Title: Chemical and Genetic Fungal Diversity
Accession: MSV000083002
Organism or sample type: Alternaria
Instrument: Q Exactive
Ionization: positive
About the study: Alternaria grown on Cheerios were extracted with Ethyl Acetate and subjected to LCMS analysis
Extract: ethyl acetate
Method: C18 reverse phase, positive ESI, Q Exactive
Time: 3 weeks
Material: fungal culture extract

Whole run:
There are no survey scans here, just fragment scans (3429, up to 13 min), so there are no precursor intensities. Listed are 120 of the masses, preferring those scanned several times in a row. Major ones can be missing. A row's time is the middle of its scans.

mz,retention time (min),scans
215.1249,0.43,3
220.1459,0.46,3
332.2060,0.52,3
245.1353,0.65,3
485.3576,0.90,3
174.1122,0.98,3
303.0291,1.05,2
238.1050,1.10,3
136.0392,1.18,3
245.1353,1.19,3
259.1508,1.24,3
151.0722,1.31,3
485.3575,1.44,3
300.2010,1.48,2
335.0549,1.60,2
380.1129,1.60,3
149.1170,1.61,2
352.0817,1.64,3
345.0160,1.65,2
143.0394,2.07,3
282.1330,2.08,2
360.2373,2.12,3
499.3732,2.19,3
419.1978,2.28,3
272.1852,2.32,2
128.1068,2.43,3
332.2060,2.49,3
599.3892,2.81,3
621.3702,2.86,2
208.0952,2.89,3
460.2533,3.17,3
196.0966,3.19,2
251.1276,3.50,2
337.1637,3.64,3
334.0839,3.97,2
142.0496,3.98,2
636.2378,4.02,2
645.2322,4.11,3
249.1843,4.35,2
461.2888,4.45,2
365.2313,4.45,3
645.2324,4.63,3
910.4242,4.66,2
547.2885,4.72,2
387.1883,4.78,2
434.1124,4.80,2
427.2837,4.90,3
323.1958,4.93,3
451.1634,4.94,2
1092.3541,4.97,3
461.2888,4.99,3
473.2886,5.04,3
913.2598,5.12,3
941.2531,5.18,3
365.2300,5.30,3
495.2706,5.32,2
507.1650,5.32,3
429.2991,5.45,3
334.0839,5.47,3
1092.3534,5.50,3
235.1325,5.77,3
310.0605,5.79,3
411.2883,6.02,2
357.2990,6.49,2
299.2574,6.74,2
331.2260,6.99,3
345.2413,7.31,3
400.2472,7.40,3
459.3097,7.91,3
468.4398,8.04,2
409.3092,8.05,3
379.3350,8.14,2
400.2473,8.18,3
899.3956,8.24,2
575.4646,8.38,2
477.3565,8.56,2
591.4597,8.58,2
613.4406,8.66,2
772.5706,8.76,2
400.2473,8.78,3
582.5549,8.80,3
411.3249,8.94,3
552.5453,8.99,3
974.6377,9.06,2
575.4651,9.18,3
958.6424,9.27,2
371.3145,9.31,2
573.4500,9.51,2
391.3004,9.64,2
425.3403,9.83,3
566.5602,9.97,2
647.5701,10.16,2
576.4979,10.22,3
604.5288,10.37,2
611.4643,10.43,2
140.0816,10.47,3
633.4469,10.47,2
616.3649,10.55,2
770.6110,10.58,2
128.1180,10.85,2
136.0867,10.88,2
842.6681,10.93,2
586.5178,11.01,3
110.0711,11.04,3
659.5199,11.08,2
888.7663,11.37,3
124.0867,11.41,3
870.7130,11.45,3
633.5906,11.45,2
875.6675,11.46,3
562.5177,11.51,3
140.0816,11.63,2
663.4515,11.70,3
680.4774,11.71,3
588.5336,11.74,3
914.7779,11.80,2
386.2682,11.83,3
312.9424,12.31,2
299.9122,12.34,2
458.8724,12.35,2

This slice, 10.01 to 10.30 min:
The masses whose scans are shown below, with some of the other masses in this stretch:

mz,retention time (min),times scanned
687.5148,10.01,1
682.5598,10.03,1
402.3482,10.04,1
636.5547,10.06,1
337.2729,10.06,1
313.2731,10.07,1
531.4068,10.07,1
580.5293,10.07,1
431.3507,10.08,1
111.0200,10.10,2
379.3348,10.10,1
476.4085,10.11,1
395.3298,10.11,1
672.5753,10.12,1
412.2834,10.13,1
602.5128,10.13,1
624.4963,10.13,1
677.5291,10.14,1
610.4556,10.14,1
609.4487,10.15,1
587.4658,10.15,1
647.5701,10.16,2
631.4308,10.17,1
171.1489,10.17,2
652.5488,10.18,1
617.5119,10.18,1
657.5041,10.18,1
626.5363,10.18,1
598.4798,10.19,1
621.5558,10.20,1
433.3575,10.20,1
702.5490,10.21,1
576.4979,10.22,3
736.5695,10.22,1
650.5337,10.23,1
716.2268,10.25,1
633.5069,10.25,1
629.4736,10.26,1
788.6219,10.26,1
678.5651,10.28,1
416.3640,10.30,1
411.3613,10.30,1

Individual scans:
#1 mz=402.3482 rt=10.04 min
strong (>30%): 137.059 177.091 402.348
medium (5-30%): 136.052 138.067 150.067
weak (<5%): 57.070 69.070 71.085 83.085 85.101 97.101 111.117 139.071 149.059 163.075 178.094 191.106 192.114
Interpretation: Candidate ion formulas, none certain: C23H49NO2P+, score 0.08. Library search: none.

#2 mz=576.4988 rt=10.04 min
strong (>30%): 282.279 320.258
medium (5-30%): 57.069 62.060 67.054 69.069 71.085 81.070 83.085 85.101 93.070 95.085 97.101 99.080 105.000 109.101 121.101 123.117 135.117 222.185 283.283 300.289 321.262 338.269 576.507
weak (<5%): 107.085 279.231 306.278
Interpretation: Small ions: 135.117 C10H15+, 123.117 C9H15+, 109.101 C8H13+, 99.080 C6H11O+, 97.101 C7H13+, 95.085 C7H11+, 93.070 C7H9+, 85.101 C6H13+, 83.085 C6H11+, 81.070 C6H9+, 71.085 C5H11+, 69.069 C5H9+, 67.054 C5H7+, 62.060 C2H8NO+, 57.069 C4H9+. Candidate ion formulas, none certain: C36H66NO4+, score 0.46. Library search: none.

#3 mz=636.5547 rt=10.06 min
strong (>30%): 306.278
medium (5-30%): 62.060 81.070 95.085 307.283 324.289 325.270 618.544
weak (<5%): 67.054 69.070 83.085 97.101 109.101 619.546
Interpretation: Composition C39H74NO5+; not identified further.
Peak assignments:
62.060 C2H8NO+
81.070 C6H9+
95.085 C7H11+
306.278 C20H36NO+
324.289 C20H38NO2+
618.544 C39H72NO4+ (H2O lost)

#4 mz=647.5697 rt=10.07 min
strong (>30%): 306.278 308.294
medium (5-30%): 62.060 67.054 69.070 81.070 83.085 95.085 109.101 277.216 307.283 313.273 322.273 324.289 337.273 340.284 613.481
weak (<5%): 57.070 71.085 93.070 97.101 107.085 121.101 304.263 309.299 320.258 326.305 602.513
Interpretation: Tentative composition C40H75N2O4+. This ion alone may not settle the call.
Peak assignments:
62.060 C2H8NO+
67.054 C5H7+
69.070 C5H9+
81.070 C6H9+
83.085 C6H11+
93.070 C7H9+
95.085 C7H11+
97.101 C7H13+
109.101 C8H13+
277.216 C18H29O2+
304.263 C20H34NO+
306.278 C20H36NO+
308.294 C20H38NO+
313.273 C19H37O3+
322.273 C20H36NO2+
324.289 C20H38NO2+
326.305 C20H40NO2+
337.273 C21H37O3+
340.284 C20H38NO3+

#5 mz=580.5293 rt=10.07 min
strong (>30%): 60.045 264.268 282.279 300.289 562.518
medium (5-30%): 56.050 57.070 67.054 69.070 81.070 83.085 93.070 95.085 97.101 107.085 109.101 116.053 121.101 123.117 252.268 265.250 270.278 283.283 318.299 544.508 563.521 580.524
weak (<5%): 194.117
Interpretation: Tentatively the lipid Cer 36:2;O3 (C36H69NO4, [M+H]+).
Peak assignments:
56.050 C3H6N+
57.070 C4H9+
60.045 C2H6NO+
67.054 C5H7+
69.070 C5H9+
81.070 C6H9+
83.085 C6H11+
93.070 C7H9+
95.085 C7H11+
97.101 C7H13+
107.085 C8H11+
109.101 C8H13+
123.117 C9H15+
194.117 C11H16NO2+
252.268 C17H34N+
264.268 C18H34N+
270.278 C17H36NO+
282.279 C18H36NO+
300.289 C18H38NO2+
318.299 C18H40NO3+
544.508 C36H66NO2+ (2 H2O lost)
562.518 C36H68NO3+ (H2O lost)
580.524 C36H70NO4+ (precursor)

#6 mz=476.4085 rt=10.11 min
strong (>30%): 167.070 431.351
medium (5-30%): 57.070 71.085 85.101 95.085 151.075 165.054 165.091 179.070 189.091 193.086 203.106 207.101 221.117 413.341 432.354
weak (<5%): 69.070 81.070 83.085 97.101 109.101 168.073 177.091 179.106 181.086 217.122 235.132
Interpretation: Tentative composition C30H54NO3+. The call may need more than this one scan.
Peak assignments:
57.070 C4H9+
71.085 C5H11+
81.070 C6H9+
83.085 C6H11+
85.101 C6H13+
95.085 C7H11+
151.075 C9H11O2+
165.054 C9H9O3+
165.091 C10H13O2+
167.070 C9H11O3+
177.091 C11H13O2+
179.070 C10H11O3+
181.086 C10H13O3+
189.091 C12H13O2+
193.086 C11H13O3+
203.106 C13H15O2+
207.101 C12H15O3+
217.122 C14H17O2+
221.117 C13H17O3+
413.341 C28H45O2+
431.351 C28H47O3+ (C2H7N lost)

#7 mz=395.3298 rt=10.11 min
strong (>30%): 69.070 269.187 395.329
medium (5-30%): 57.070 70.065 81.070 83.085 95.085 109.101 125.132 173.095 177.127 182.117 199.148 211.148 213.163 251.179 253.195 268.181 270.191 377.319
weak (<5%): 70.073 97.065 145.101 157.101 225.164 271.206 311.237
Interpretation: Small ions: 157.101 C12H13+, 145.101 C11H13+, 125.132 C9H17+, 109.101 C8H13+, 97.065 C6H9O+, 95.085 C7H11+, 83.085 C6H11+, 81.070 C6H9+, 70.065 C4H8N+, 69.070 C5H9+, 57.070 C4H9+. No confident formula. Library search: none.

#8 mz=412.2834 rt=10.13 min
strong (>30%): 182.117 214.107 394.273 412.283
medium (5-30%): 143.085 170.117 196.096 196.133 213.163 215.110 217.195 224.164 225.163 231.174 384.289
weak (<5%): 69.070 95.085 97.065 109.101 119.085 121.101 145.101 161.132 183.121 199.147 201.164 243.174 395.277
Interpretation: Composition C26H38NO3+; not identified further. Likely class: Prenol lipids.
Peak assignments:
69.070 C5H9+
95.085 C7H11+
143.085 C11H11+
161.132 C12H17+
170.117 C9H16NO2+
182.117 C10H16NO2+
196.096 C10H14NO3+
196.133 C11H18NO2+
201.164 C15H21+
213.163 C16H21+
217.195 C16H25+
224.164 C13H22NO2+
225.163 C17H21+
231.174 C16H23O+
243.174 C17H23O+
384.289 C25H38NO2+ (CO lost)
394.273 C26H36NO2+ (H2O lost)
412.283 C26H38NO3+ (precursor)

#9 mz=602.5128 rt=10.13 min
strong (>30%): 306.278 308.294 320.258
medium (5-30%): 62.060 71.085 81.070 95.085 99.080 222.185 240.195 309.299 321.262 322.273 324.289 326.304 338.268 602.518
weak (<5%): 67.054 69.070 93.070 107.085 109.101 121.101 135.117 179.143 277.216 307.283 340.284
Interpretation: Comes out with scan 5, and together they fit one molecule, C36H69NO4, as [M+H]+ there and [M+Na]+ here. Without that clue: Tentative composition C38H68NO4+. This scan alone may not settle the call.
Peak assignments:
62.060 C2H8NO+
71.085 C5H11+
81.070 C6H9+
95.085 C7H11+
99.080 C6H11O+
222.185 C14H24NO+
240.195 C14H26NO2+
306.278 C20H36NO+
308.294 C20H38NO+
320.258 C20H34NO2+
322.273 C20H36NO2+
324.289 C20H38NO2+
326.304 C20H40NO2+
338.268 C20H36NO3+
340.284 C20H38NO3+
602.518 C38H68NO4+ (precursor)

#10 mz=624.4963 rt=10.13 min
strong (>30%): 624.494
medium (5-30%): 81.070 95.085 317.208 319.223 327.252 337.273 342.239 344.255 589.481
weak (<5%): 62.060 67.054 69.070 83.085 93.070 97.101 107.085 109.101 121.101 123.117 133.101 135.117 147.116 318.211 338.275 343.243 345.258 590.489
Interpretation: Tentative composition C38H67NNaO4+. This ion alone may not settle the call.
Peak assignments:
62.060 C2H8NO+
67.054 C5H7+
69.070 C5H9+
81.070 C6H9+
83.085 C6H11+
93.070 C7H9+
95.085 C7H11+
97.101 C7H13+
107.085 C8H11+
109.101 C8H13+
123.117 C9H15+
133.101 C10H13+
135.117 C10H15+
147.116 C11H15+
317.208 C18H30NaO3+
319.223 C18H32NaO3+
327.252 C19H35O4+
337.273 C21H37O3+
342.239 C20H33NNaO2+
344.255 C20H35NNaO2+
624.494 C38H67NNaO4+ (precursor)

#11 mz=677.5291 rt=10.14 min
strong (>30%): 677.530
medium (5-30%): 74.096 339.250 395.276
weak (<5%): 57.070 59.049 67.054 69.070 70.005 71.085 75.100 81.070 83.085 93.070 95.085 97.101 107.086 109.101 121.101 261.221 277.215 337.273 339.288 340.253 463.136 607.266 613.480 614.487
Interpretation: Tentative composition C39H74NaO7+. This scan alone may not settle the call.
Peak assignments:
57.070 C4H9+
59.049 C3H7O+
67.054 C5H7+
69.070 C5H9+
71.085 C5H11+
81.070 C6H9+
83.085 C6H11+
93.070 C7H9+
95.085 C7H11+
97.101 C7H13+
107.086 C8H11+
109.101 C8H13+
261.221 C18H29O+
277.215 C18H29O2+
337.273 C21H37O3+
339.250 C18H36NaO4+
339.288 C21H39O3+
395.276 C21H40NaO5+
677.530 C39H74NaO7+ (precursor)

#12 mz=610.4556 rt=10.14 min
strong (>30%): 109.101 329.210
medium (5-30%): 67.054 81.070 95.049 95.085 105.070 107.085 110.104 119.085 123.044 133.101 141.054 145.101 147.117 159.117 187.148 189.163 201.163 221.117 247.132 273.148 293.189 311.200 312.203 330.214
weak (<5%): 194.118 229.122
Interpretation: Small ions: 159.117 C12H15+, 147.117 C11H15+, 145.101 C11H13+, 141.054 C7H9O3+, 133.101 C10H13+, 123.044 C7H7O2+, 119.085 C9H11+, 109.101 C8H13+, 107.085 C8H11+, 105.070 C8H9+, 95.085 C7H11+, 95.049 C6H7O+, 81.070 C6H9+, 67.054 C5H7+. Candidate ion formulas, none certain: C37H60N3O4+, score 0.25. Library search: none.

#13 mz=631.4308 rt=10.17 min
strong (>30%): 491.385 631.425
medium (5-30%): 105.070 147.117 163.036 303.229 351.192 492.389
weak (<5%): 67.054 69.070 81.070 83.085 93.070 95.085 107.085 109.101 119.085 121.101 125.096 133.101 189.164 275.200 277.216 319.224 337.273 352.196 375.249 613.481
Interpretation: Small ions: 147.117 C11H15+, 133.101 C10H13+, 119.085 C9H11+, 109.101 C8H13+, 105.070 C8H9+, 95.085 C7H11+, 81.070 C6H9+, 67.054 C5H7+. No confident formula. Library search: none.

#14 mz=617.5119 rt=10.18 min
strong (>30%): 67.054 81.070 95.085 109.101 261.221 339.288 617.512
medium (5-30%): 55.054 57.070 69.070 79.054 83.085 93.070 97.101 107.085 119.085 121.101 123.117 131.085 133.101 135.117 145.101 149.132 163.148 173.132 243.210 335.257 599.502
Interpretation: Tentative composition C39H69O5+.
Peak assignments:
55.054 C4H7+
57.070 C4H9+
67.054 C5H7+
69.070 C5H9+
79.054 C6H7+
81.070 C6H9+
83.085 C6H11+
93.070 C7H9+
95.085 C7H11+
97.101 C7H13+
107.085 C8H11+
109.101 C8H13+
119.085 C9H11+
123.117 C9H15+
131.085 C10H11+
133.101 C10H13+
135.117 C10H15+
145.101 C11H13+
149.132 C11H17+
163.148 C12H19+
173.132 C13H17+
243.210 C18H27+
261.221 C18H29O+
335.257 C21H35O3+
339.288 C21H39O3+
599.502 C39H67O4+ (H2O lost)
617.512 C39H69O5+ (precursor)

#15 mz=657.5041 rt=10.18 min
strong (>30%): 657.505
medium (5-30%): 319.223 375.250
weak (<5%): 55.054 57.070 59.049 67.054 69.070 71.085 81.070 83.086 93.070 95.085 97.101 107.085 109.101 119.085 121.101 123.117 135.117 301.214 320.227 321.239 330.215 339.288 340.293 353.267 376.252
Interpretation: Tentative composition C39H70NaO6+.
Peak assignments:
55.054 C4H7+
57.070 C4H9+
59.049 C3H7O+
67.054 C5H7+
69.070 C5H9+
71.085 C5H11+
81.070 C6H9+
83.086 C6H11+
93.070 C7H9+
95.085 C7H11+
97.101 C7H13+
107.085 C8H11+
109.101 C8H13+
119.085 C9H11+
123.117 C9H15+
135.117 C10H15+
301.214 C18H30NaO2+
319.223 C18H32NaO3+
321.239 C18H34NaO3+
339.288 C21H39O3+
375.250 C21H36NaO4+
657.505 C39H70NaO6+ (precursor)

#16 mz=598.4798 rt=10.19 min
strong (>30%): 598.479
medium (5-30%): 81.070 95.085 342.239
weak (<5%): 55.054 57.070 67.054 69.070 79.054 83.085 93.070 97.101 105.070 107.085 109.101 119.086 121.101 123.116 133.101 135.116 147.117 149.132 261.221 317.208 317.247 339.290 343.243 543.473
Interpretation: Small ions: 149.132 C11H17+, 147.117 C11H15+, 135.116 C10H15+, 133.101 C10H13+, 123.116 C9H15+, 119.086 C9H11+, 109.101 C8H13+, 107.085 C8H11+, 105.070 C8H9+, 97.101 C7H13+, 95.085 C7H11+, 93.070 C7H9+, 83.085 C6H11+, 81.070 C6H9+, 79.054 C6H7+, 69.070 C5H9+, 67.054 C5H7+, 57.070 C4H9+, 55.054 C4H7+. Candidate ion formulas, none certain: C31H69NO7P+, score 0.10. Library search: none.

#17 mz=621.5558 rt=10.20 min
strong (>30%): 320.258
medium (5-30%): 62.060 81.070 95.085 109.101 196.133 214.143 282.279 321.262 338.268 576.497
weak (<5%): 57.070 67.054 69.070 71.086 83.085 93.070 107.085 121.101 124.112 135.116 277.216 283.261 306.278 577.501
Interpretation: Tentative composition C38H73N2O4+.
Peak assignments:
62.060 C2H8NO+
67.054 C5H7+
81.070 C6H9+
95.085 C7H11+
109.101 C8H13+
196.133 C11H18NO2+
214.143 C11H20NO3+
277.216 C18H29O2+
282.279 C18H36NO+
320.258 C20H34NO2+
338.268 C20H36NO3+
576.497 C36H66NO4+ (C2H7N lost)

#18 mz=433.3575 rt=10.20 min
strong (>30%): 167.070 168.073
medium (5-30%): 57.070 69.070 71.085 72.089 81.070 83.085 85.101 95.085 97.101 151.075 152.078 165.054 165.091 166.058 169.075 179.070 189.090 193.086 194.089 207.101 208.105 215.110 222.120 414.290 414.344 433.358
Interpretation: Small ions: 97.101 C7H13+, 95.085 C7H11+, 85.101 C6H13+, 83.085 C6H11+, 81.070 C6H9+, 71.085 C5H11+, 69.070 C5H9+, 57.070 C4H9+. No confident formula. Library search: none.

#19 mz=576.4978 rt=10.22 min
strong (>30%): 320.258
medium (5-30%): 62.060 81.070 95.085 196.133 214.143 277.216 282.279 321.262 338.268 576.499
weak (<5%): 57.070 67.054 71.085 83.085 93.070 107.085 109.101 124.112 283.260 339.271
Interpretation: Tentative composition C36H66NO4+. This scan alone may not settle the call.
Peak assignments:
67.054 C5H7+
81.070 C6H9+
95.085 C7H11+
196.133 C11H18NO2+
214.143 C11H20NO3+
277.216 C18H29O2+
282.279 C18H36NO+
320.258 C20H34NO2+
338.268 C20H36NO3+
576.499 C36H66NO4+ (precursor)

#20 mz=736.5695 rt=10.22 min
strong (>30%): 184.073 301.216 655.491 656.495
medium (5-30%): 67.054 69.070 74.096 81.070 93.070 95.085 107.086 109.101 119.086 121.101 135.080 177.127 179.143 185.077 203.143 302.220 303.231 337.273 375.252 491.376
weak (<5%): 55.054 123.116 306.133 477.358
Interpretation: Small ions: 135.080 C9H11O+, 119.086 C9H11+, 109.101 C8H13+, 107.086 C8H11+, 95.085 C7H11+, 93.070 C7H9+, 81.070 C6H9+, 74.096 C4H12N+, 69.070 C5H9+, 67.054 C5H7+. No confident formula. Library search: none.

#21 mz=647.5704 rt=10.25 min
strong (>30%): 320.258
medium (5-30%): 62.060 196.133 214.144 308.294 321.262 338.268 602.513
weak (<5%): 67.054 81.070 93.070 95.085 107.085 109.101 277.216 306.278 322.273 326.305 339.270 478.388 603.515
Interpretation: Tentative composition C40H75N2O4+.
Peak assignments:
62.060 C2H8NO+
109.101 C8H13+
196.133 C11H18NO2+
214.144 C11H20NO3+
277.216 C18H29O2+
306.278 C20H36NO+
308.294 C20H38NO+
320.258 C20H34NO2+
338.268 C20H36NO3+
602.513 C38H68NO4+ (C2H7N lost)

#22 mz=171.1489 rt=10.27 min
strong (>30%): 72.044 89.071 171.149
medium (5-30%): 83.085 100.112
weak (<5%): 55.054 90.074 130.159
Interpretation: [M+H]+ of C9H18N2O; best candidate, uncertain: 3-Cyclohexyl-1,1-dimethylurea, CN(C)C(=O)NC1CCCCC1.
Possible structures for C9H18N2O [M+H]+ (probability):
3-Cyclohexyl-1,1-dimethylurea, CN(C)C(=O)NC1CCCCC1, p=52%
something else, p=48%
Peak assignments:
72.044 C3H6NO+ (C6H13N lost)
83.085 C6H11+ (C3H8N2O lost)
89.071 C3H9N2O+ (C6H10 lost)
100.112 C6H14N+ (C3H5NO lost)
171.149 C9H19N2O+ (precursor)

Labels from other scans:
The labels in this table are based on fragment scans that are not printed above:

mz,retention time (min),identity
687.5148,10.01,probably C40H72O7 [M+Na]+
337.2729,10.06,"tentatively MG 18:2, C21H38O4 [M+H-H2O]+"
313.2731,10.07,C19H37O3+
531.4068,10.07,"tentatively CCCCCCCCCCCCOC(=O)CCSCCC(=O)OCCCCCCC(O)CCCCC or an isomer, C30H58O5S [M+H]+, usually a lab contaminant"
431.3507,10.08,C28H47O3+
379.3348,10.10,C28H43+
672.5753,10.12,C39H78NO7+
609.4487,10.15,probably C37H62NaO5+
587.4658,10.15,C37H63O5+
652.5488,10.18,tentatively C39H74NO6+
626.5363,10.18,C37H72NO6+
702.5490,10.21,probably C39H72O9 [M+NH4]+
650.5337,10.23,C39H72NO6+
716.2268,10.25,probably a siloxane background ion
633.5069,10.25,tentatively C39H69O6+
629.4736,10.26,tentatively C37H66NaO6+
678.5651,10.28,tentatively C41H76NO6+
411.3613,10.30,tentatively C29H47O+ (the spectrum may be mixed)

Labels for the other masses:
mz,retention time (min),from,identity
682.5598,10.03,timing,probably [M+NH4]+ of the molecule that gives 687.5148 (C40H72O7)
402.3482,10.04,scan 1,unknown
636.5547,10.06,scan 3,C39H74NO5+
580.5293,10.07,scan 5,"tentatively Cer 36:2;O3, C36H69NO4 [M+H]+"
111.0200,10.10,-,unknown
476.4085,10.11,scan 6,tentatively C30H54NO3+
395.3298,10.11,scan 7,unknown
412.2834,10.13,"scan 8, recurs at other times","C26H38NO3+ (perhaps background, or a peak's tail)"
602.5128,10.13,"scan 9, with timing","tentatively C38H68NO4+, though it may just be [M+Na]+ of the molecule that gives 580.5293 (tentatively Cer 36:2;O3)"
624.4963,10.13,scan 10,tentatively C38H67NNaO4+
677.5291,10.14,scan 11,tentatively C39H74NaO7+
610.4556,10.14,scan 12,unknown
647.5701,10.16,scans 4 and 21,tentatively C40H75N2O4+
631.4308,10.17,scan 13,unknown
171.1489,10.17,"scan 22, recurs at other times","tentatively 3-Cyclohexyl-1,1-dimethylurea, C9H18N2O [M+H]+ (perhaps background, or a peak's tail)"
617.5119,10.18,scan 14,tentatively C39H69O5+
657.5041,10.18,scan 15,tentatively C39H70NaO6+
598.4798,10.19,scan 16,unknown
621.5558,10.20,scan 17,tentatively C38H73N2O4+
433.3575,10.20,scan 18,unknown
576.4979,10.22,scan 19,tentatively C36H66NO4+
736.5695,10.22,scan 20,unknown
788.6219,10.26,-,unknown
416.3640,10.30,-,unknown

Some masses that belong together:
- At 10.01 min, 2 masses probably come from one molecule, C40H72O7: 687.5148 [M+Na]+ and 682.5598 [M+NH4]+.